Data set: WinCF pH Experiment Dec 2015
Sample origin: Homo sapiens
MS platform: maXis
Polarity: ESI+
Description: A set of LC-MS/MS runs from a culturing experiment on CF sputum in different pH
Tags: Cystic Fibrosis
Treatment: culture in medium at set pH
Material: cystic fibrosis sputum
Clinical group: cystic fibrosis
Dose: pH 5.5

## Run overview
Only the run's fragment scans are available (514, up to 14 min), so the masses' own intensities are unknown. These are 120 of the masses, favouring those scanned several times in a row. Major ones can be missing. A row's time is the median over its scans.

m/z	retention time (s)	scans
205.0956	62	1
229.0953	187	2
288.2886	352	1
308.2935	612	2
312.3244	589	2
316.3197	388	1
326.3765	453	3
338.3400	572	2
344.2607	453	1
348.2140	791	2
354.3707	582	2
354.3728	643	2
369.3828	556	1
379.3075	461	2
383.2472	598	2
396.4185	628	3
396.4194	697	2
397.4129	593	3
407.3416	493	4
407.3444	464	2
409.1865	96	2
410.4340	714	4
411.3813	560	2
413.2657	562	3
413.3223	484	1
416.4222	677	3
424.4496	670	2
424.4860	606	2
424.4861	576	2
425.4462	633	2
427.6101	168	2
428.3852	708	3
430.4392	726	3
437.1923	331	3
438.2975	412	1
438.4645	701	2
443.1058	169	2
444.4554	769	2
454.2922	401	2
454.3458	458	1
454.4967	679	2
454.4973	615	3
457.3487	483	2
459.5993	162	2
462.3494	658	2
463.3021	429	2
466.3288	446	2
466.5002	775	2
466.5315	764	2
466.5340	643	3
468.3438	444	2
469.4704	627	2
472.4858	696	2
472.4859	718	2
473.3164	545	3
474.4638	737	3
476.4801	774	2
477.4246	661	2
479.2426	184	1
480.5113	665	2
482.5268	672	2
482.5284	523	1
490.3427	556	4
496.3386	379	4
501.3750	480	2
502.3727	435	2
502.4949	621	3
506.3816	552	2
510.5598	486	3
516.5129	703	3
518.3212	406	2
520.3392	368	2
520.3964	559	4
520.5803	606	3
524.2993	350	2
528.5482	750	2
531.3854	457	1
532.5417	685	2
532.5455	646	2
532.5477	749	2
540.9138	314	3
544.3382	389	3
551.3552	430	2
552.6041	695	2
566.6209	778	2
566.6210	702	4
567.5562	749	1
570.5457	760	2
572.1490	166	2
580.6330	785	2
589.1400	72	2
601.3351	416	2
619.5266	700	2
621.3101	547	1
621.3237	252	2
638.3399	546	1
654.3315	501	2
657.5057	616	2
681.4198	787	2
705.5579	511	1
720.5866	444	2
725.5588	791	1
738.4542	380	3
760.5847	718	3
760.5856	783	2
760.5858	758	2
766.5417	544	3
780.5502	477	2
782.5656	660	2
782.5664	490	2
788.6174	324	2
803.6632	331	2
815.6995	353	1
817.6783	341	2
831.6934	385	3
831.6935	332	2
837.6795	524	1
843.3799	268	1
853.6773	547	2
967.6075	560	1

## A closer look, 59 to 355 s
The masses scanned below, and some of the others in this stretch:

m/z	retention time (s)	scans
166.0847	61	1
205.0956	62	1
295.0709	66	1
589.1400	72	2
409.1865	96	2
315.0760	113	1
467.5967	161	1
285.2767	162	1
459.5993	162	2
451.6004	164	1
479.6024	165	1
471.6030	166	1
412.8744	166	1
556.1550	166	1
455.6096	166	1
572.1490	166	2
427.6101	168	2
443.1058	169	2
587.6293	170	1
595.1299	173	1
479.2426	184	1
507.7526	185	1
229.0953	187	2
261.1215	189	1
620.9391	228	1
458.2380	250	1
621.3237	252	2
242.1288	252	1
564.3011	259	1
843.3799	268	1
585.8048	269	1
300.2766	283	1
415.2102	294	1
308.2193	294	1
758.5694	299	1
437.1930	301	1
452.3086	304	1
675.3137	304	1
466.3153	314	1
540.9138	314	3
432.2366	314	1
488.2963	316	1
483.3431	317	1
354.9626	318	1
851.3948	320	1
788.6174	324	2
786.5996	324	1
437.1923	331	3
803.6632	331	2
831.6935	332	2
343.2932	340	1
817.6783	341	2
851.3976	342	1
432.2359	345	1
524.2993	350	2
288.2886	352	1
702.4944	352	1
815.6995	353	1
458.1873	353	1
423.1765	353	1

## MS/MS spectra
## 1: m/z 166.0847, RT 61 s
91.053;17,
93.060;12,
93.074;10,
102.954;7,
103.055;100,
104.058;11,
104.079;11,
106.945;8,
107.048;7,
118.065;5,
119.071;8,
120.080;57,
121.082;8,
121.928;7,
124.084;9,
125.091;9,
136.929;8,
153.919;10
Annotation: C9H12NO2+; most likely C9H11NO2 as [M+H]+. No structure assigned. This scan alone may not settle the call.
Chance of each structure for C9H11NO2 [M+H]+: Atrolactamide, CC(O)(C(N)=O)c1ccccc1: 0.20 | Phenylalanine, NC(Cc1ccccc1)C(=O)O: 0.04 | not listed: 0.76
Assigned peaks: 91.053: C7H7+ loss of C2H5NO2 | 103.055: C8H7+ loss of CH5NO2 | 107.048: C7H7O+ loss of C2H5NO | 118.065: C8H8N+ loss of CH4O2 | 120.080: C8H10N+ loss of CH2O2

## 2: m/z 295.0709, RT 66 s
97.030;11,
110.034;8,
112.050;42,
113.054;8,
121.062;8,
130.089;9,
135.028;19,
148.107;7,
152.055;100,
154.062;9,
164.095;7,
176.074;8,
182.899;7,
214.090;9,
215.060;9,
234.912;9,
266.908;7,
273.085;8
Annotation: By mass alone: 148.107 C5H14N3O2+, 112.050 C4H6N3O+.

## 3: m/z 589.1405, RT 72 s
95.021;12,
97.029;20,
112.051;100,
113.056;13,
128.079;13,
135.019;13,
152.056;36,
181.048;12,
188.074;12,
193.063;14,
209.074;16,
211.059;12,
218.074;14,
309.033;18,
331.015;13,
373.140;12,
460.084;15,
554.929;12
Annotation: Ion formula probably C19H26N8O12P+. This scan alone may not settle the call.
Chance of each structure for C19H25N8O12P [M+H]+: Nc1ccn(C2OC(COP(=O)(O)OC3C(CO)OC(n4cnc5c(=O)[nH]c(N)nc54)C3O)C(O)C2O)c(=O)n1: 0.19 | Nc1ccn(C2OC(COP(=O)(O)OC3C(O)C(CO)OC3n3cnc4c(=O)[nH]c(N)nc43)C(O)C2O)c(=O)n1: 0.12 | Nc1ccn(C2OC(CO)C(OP(=O)(O)OCC3OC(n4cnc5c(=O)[nH]c(N)nc54)C(O)C3O)C2O)c(=O)n1: 0.05 | not listed: 0.64
Assigned peaks: 152.056: C5H6N5O+

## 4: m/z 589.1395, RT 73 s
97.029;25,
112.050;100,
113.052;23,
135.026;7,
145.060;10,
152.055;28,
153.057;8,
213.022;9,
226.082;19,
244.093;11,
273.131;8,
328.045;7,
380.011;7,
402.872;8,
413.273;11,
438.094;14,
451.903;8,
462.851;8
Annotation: C19H26N8O12P+; most likely C19H25N8O12P as [M+H]+. No structure assigned.
Chance of each structure for C19H25N8O12P [M+H]+: Nc1ccn(C2OC(COP(=O)(O)OC3C(CO)OC(n4cnc5c(=O)[nH]c(N)nc54)C3O)C(O)C2O)c(=O)n1: 0.29 | Nc1ccn(C2OC(COP(=O)(O)OC3C(O)C(CO)OC3n3cnc4c(=O)[nH]c(N)nc43)C(O)C2O)c(=O)n1: 0.19 | Nc1ccn(C2OC(CO)C(OP(=O)(O)OCC3OC(n4cnc5c(=O)[nH]c(N)nc54)C(O)C3O)C2O)c(=O)n1: 0.07 | not listed: 0.45
Assigned peaks: 97.029: C5H5O2+ | 112.050: C4H6N3O+ | 145.060: C5H9N2O3+

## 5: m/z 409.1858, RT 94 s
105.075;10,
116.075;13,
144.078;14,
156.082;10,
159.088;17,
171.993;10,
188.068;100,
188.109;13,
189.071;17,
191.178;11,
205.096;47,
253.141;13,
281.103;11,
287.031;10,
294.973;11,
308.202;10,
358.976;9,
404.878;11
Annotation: Ion formula probably C22H25N4O4+.
Assigned peaks: 188.068: C9H8N4O+• | 205.096: C11H13N2O2+

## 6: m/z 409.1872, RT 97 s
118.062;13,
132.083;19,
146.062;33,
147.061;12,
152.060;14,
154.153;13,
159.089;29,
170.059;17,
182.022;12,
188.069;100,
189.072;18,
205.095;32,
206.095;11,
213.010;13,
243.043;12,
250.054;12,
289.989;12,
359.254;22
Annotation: Ion formula probably C22H25N4O4+. This scan alone may not settle the call. Much of the strong signal is not assigned to this ion.

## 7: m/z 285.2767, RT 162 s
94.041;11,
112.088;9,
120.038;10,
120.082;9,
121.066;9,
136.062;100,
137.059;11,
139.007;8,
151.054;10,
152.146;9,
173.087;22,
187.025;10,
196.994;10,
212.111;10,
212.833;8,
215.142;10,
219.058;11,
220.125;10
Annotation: Ion formula probably C18H37O2+. Much of the strong signal is not assigned to this ion.

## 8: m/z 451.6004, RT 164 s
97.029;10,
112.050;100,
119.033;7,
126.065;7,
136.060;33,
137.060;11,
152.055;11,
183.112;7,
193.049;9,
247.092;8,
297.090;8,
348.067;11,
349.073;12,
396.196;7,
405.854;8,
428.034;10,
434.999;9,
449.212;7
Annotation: By mass alone: 97.029 C5H5O2+.

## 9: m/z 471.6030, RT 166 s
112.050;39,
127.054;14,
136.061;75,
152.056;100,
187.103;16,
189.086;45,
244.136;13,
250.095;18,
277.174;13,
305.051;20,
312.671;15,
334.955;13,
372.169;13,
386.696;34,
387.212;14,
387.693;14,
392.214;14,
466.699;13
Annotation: By mass alone: 127.054 C10H7+.

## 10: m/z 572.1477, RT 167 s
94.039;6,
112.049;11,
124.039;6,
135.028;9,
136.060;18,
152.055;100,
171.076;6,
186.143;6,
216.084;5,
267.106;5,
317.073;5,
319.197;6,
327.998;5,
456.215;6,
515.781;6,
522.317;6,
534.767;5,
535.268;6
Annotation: Ion formula probably C20H27N7O11P+.
Chance of each structure for C20H26N7O11P [M+H]+: Cc1cn(C2CC(OP(=O)(O)OCC3OC(n4cnc5c(=O)[nH]c(N)nc54)CC3O)C(CO)O2)c(=O)[nH]c1=O: 0.29 | Cc1cn(C2CC(CO)C(OP(=O)(O)OCC3OC(n4cnc5c(=O)[nH]c(N)nc54)CC3O)O2)c(=O)[nH]c1=O: 0.04 | not listed: 0.67
Assigned peaks: 94.039: C4H4N3+ | 124.039: C6H6NO2+ | 135.028: C4H7O5+ | 136.060: C4H10NO4+

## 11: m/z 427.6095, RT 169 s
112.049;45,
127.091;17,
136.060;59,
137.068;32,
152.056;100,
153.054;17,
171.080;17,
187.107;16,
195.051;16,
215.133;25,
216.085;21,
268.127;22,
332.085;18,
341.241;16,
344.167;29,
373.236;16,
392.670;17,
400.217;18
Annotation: By mass alone: 112.049 C4H6N3O+.

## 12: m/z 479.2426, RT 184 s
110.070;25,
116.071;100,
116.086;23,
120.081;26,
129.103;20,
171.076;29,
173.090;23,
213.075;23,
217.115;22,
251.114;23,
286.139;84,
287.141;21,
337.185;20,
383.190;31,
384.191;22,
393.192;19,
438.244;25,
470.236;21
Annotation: By mass alone: 129.103 C6H13N2O+, 120.081 C8H10N+, 116.071 C5H10NO2+. Often a marker: 120.081 (phenylalanine immonium); isomers are possible.

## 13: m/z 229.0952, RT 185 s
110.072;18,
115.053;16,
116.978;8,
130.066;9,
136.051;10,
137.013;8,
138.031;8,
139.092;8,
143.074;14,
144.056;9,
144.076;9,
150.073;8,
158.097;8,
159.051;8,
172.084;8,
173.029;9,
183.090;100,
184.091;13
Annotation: Ion formula C13H13N2O2+; adduct and structure open. This scan alone may not settle the call.

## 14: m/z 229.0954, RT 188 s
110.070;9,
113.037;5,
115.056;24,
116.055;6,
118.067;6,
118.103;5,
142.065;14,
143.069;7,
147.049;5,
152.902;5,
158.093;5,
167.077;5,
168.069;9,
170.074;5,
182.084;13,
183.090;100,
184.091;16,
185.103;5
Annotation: C13H13N2O2+; most likely C13H12N2O2 as [M+H]+. No structure assigned.

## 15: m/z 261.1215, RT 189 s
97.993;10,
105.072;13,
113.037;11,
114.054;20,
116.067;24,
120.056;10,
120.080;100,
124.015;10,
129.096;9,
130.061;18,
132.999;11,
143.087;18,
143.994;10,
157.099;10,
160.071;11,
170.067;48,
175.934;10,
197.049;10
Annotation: C14H17N2O3+; most likely C14H16N2O3 as [M+H]+. No structure assigned.
Chance of each structure for C14H16N2O3 [M+H]+: cyclo(Phe-4-Hyp), O=C1C(Cc2ccccc2)N=C(O)C2CC(O)CN12: 0.20 | cyclo(-L-Phe-D-6-Hyp), O=C1C(Cc2ccccc2)N=C(O)C2(O)CCCN12: 0.03 | not listed: 0.77
Assigned peaks: 114.054: C5H8NO2+ | 120.056: C8H8O+• | 120.080: C8H10N+ | 170.067: C7H10N2O3+•

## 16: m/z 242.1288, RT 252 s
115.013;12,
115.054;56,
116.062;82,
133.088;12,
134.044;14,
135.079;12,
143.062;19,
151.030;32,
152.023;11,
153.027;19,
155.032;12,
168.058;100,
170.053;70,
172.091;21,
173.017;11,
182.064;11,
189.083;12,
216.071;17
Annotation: Tentatively threo-Dihydrobupropion, CC(NC(C)(C)C)C(O)c1cccc(Cl)c1 (C13H20ClNO, [M+H]+). Much of the strong signal is not assigned to this ion.

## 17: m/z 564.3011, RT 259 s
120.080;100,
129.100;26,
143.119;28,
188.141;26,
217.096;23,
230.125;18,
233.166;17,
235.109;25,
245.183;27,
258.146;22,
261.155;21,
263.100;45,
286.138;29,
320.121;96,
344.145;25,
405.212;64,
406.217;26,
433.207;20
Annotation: Ion formula probably C27H42N5O8+.
Chance of each structure for C27H41N5O8 [M+H]+: CCC(C)C(NC(=O)C(Cc1ccccc1)NC(=O)C(CC(C)C)NC(=O)CN)C(=O)NC(CC(=O)O)C(=O)O: 0.06 | CC(C)CC(NC(=O)C(CC(C)C)NC(=O)CNC(=O)C(Cc1ccccc1)NC(=O)C(N)CC(=O)O)C(=O)O (in silico): 0.04 | not listed: 0.90
Assigned peaks: 120.080: C8H10N+ | 217.096: C12H13N2O2+ | 235.109: C15H13N3+• | 261.155: C10H21N4O4+ | 286.138: C12H20N3O5+ | 344.145: C14H22N3O7+ | 405.212: C20H29N4O5+ | 433.207: C21H29N4O6+

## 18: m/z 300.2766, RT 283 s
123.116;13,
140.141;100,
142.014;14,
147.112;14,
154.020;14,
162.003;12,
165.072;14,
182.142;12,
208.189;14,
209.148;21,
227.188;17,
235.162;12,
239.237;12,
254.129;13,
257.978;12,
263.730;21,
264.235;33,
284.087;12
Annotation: No annotation.

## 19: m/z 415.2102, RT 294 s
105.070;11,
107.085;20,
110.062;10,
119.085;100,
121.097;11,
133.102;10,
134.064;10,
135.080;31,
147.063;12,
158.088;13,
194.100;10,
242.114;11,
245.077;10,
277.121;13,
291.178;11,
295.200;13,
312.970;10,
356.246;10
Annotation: C24H31O6+; most likely C24H30O6 as [M+H]+. No structure assigned.
Chance of each structure: Dimethyldibenzylidene sorbitol, Cc1ccc(C2OC3COC(c4ccc(C)c(C)c4)OC3C(C(O)CO)O2)cc1C as [M+H]+: 0.14 | COCC(Cc1ccc(OC)c(OC)c1)C(COC)Cc1cc(OC)c2c(c1)OCO2 as [M+H-H2O]+: 0.04 | not listed: 0.82
Assigned peaks: 105.070: C8H9+ | 107.085: C8H11+ | 119.085: C9H11+ | 133.102: C10H13+ | 135.080: C9H11O+ | 242.114: C12H18O5+•

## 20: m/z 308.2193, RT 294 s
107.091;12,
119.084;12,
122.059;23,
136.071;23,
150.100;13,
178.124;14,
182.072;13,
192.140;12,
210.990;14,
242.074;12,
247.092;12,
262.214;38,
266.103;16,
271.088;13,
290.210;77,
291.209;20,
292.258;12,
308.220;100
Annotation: C18H30NO3+; most likely C18H29NO3 as [M+H]+. No structure assigned.

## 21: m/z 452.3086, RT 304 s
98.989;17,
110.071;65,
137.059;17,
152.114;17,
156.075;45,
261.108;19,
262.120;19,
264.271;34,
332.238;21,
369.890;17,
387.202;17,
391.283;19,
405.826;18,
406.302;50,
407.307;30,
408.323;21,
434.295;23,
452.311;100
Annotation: Ion formula probably C24H42N3O5+.

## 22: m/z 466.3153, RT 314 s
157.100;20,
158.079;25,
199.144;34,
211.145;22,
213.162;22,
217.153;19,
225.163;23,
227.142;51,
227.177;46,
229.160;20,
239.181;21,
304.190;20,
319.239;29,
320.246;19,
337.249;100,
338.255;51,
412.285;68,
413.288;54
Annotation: Tentatively glycocholic acid, CC(CCC(=O)NCC(=O)O)C1CCC2C3C(O)CC4CC(O)CCC4(C)C3CC(O)C12C (C26H43NO6, [M+H]+). Class: Steroids and steroid derivatives.
Chance of each structure for C26H43NO6 [M+H]+: glycocholic acid, CC(CCC(=O)NCC(=O)O)C1CCC2C3C(O)CC4CC(O)CCC4(C)C3CC(O)C12C: 0.62 | CC(CCC(=O)NCC(=O)O)C1CCC2C3(O)CCC4CC(O)CCC4(C)C3CC(O)C12C: 0.11 | CC(CCC(=O)NCC(=O)O)C1CCC2C3CC(O)C4CC(O)CCC4(C)C3CC(O)C12C: 0.04 | CC(CCC(=O)NCC(=O)O)C1CCC2C3C(O)CC4CC(O)CCC4(C)C3CC(C)C12O: 0.03 | not listed: 0.20
Assigned peaks: 157.100: C12H13+ | 213.162: C16H21+ | 225.163: C17H21+ | 227.142: C16H19O+ | 304.190: C18H26NO3+ | 319.239: C24H31+ | 337.249: C24H33O+ | 338.255: C16H36NO6+ | 412.285: C26H38NO3+ loss of 3 H2O | 413.288: C23H41O6+ loss of C3H3N

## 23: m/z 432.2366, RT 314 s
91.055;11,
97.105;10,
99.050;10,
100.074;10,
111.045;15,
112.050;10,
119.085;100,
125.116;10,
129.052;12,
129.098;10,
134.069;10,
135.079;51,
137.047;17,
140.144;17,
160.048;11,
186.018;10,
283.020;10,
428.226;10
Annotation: Ion formula C24H34NO6+; adduct and structure open. This scan alone may not settle the call.
Assigned peaks: 111.045: C6H7O2+ | 119.085: C9H11+ | 135.079: C9H11O+ | 137.047: C7H7NO2+•

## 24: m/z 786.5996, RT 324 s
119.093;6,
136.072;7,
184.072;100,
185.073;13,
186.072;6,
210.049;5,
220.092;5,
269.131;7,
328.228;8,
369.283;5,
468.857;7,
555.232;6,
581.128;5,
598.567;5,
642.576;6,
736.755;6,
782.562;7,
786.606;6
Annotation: phosphatidylcholine; PC 36:2; C44H84NO8P; [M+H]+.
Assigned peaks: 184.072: C5H15NO4P+ | 328.228: C21H30NO2+ | 786.606: C44H85NO8P+ precursor

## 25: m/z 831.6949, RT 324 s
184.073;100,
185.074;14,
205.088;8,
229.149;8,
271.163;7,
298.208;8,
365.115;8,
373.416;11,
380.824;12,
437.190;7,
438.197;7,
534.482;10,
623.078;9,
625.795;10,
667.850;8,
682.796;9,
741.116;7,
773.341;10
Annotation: Tentatively the lipid SM 42:0;O4 (C47H97N2O8P, [M+H-H2O]+). This scan alone may not settle the call.
Assigned peaks: 184.073: C5H15NO4P+ | 271.163: C13H23N2O4+

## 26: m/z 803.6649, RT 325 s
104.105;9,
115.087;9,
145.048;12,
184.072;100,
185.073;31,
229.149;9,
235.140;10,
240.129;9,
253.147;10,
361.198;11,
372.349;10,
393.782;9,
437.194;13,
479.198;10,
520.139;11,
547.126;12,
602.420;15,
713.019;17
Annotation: Ion formula probably C45H92N2O7P+.
Assigned peaks: 145.048: C6H9O4+ | 184.072: C5H15NO4P+

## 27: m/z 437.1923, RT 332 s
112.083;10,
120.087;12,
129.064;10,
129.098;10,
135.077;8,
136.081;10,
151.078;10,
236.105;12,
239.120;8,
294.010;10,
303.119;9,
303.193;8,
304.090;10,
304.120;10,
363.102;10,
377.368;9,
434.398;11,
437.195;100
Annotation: Ion formula probably C24H30NaO6+. This ion alone may not settle the call.

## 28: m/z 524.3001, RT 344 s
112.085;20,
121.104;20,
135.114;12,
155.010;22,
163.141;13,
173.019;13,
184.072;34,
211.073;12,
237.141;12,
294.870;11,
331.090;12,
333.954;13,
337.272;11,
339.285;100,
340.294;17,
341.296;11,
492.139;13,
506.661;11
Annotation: No annotation.

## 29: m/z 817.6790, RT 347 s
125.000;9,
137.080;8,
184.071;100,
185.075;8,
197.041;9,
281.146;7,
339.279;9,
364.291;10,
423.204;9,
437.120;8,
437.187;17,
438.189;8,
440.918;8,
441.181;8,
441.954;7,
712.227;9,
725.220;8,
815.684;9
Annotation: Tentatively the lipid PC O-38:2 (C46H90NO7P, [M+NH4]+). This scan alone may not settle the call.
Assigned peaks: 125.000: C2H6O4P+ | 137.080: C5H13O4+

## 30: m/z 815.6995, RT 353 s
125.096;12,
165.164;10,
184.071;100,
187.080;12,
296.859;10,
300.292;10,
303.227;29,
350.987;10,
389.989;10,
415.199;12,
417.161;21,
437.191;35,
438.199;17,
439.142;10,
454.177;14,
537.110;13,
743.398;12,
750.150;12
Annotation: [M+H]+ of SM 42:1;O2, C47H95N2O6P (rule-based lipid annotation).
Assigned peaks: 125.096: C8H13O+ | 165.164: C12H21+ | 184.071: C5H15NO4P+

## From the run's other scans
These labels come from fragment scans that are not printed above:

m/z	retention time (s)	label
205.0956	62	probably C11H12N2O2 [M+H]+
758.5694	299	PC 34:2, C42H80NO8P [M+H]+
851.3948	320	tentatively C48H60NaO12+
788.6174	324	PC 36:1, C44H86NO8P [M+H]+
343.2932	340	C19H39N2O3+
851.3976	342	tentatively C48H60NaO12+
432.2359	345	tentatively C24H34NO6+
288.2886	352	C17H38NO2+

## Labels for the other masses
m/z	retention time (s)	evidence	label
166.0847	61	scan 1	probably C9H11NO2 [M+H]+
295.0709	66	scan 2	unassigned
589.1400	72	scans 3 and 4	probably C19H25N8O12P [M+H]+
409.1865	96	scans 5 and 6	tentatively C22H25N4O4+
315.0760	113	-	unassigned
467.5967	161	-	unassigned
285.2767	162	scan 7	tentatively C18H37O2+ (the spectrum may be mixed)
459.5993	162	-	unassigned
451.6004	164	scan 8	unassigned
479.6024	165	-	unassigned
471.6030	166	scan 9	unassigned
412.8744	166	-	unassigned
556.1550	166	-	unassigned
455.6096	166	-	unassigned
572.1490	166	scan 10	tentatively C20H27N7O11P+
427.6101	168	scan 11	unassigned
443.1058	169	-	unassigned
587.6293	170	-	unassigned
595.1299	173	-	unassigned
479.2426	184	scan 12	unassigned
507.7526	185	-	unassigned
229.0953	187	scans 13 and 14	probably C13H12N2O2 [M+H]+
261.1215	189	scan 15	probably C14H16N2O3 [M+H]+
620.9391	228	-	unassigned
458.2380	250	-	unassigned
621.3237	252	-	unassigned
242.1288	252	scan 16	tentatively threo-Dihydrobupropion, C13H20ClNO [M+H]+ (the spectrum may be mixed)
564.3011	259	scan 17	tentatively C27H42N5O8+
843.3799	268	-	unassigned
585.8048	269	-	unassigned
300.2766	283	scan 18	unassigned
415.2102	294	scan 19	probably C24H30O6 [M+H]+
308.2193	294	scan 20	probably C18H29NO3 [M+H]+
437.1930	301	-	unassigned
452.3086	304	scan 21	tentatively C24H42N3O5+
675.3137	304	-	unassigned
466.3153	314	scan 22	tentatively glycocholic acid, C26H43NO6 [M+H]+
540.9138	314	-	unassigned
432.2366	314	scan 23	probably C24H34NO6+
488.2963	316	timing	probably [M+Na]+ of the molecule that gives 466.3153 (tentatively glycocholic acid)
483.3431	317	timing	probably [M+NH4]+ of the molecule that gives 466.3153 (tentatively glycocholic acid)
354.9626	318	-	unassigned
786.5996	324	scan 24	PC 36:2, C44H84NO8P [M+H]+
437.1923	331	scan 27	tentatively C24H30NaO6+
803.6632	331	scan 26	tentatively C45H92N2O7P+
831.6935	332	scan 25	tentatively SM 42:0;O4, C47H97N2O8P [M+H-H2O]+
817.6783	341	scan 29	tentatively PC O-38:2, C46H90NO7P [M+NH4]+
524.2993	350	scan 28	unassigned
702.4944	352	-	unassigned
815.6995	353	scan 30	SM 42:1;O2, C47H95N2O6P [M+H]+
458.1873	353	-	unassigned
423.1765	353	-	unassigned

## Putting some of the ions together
- At 314 s, 3 masses probably come from one molecule, tentatively glycocholic acid (C26H43NO6): 466.3153 [M+H]+, 488.2963 [M+Na]+ and 483.3431 [M+NH4]+.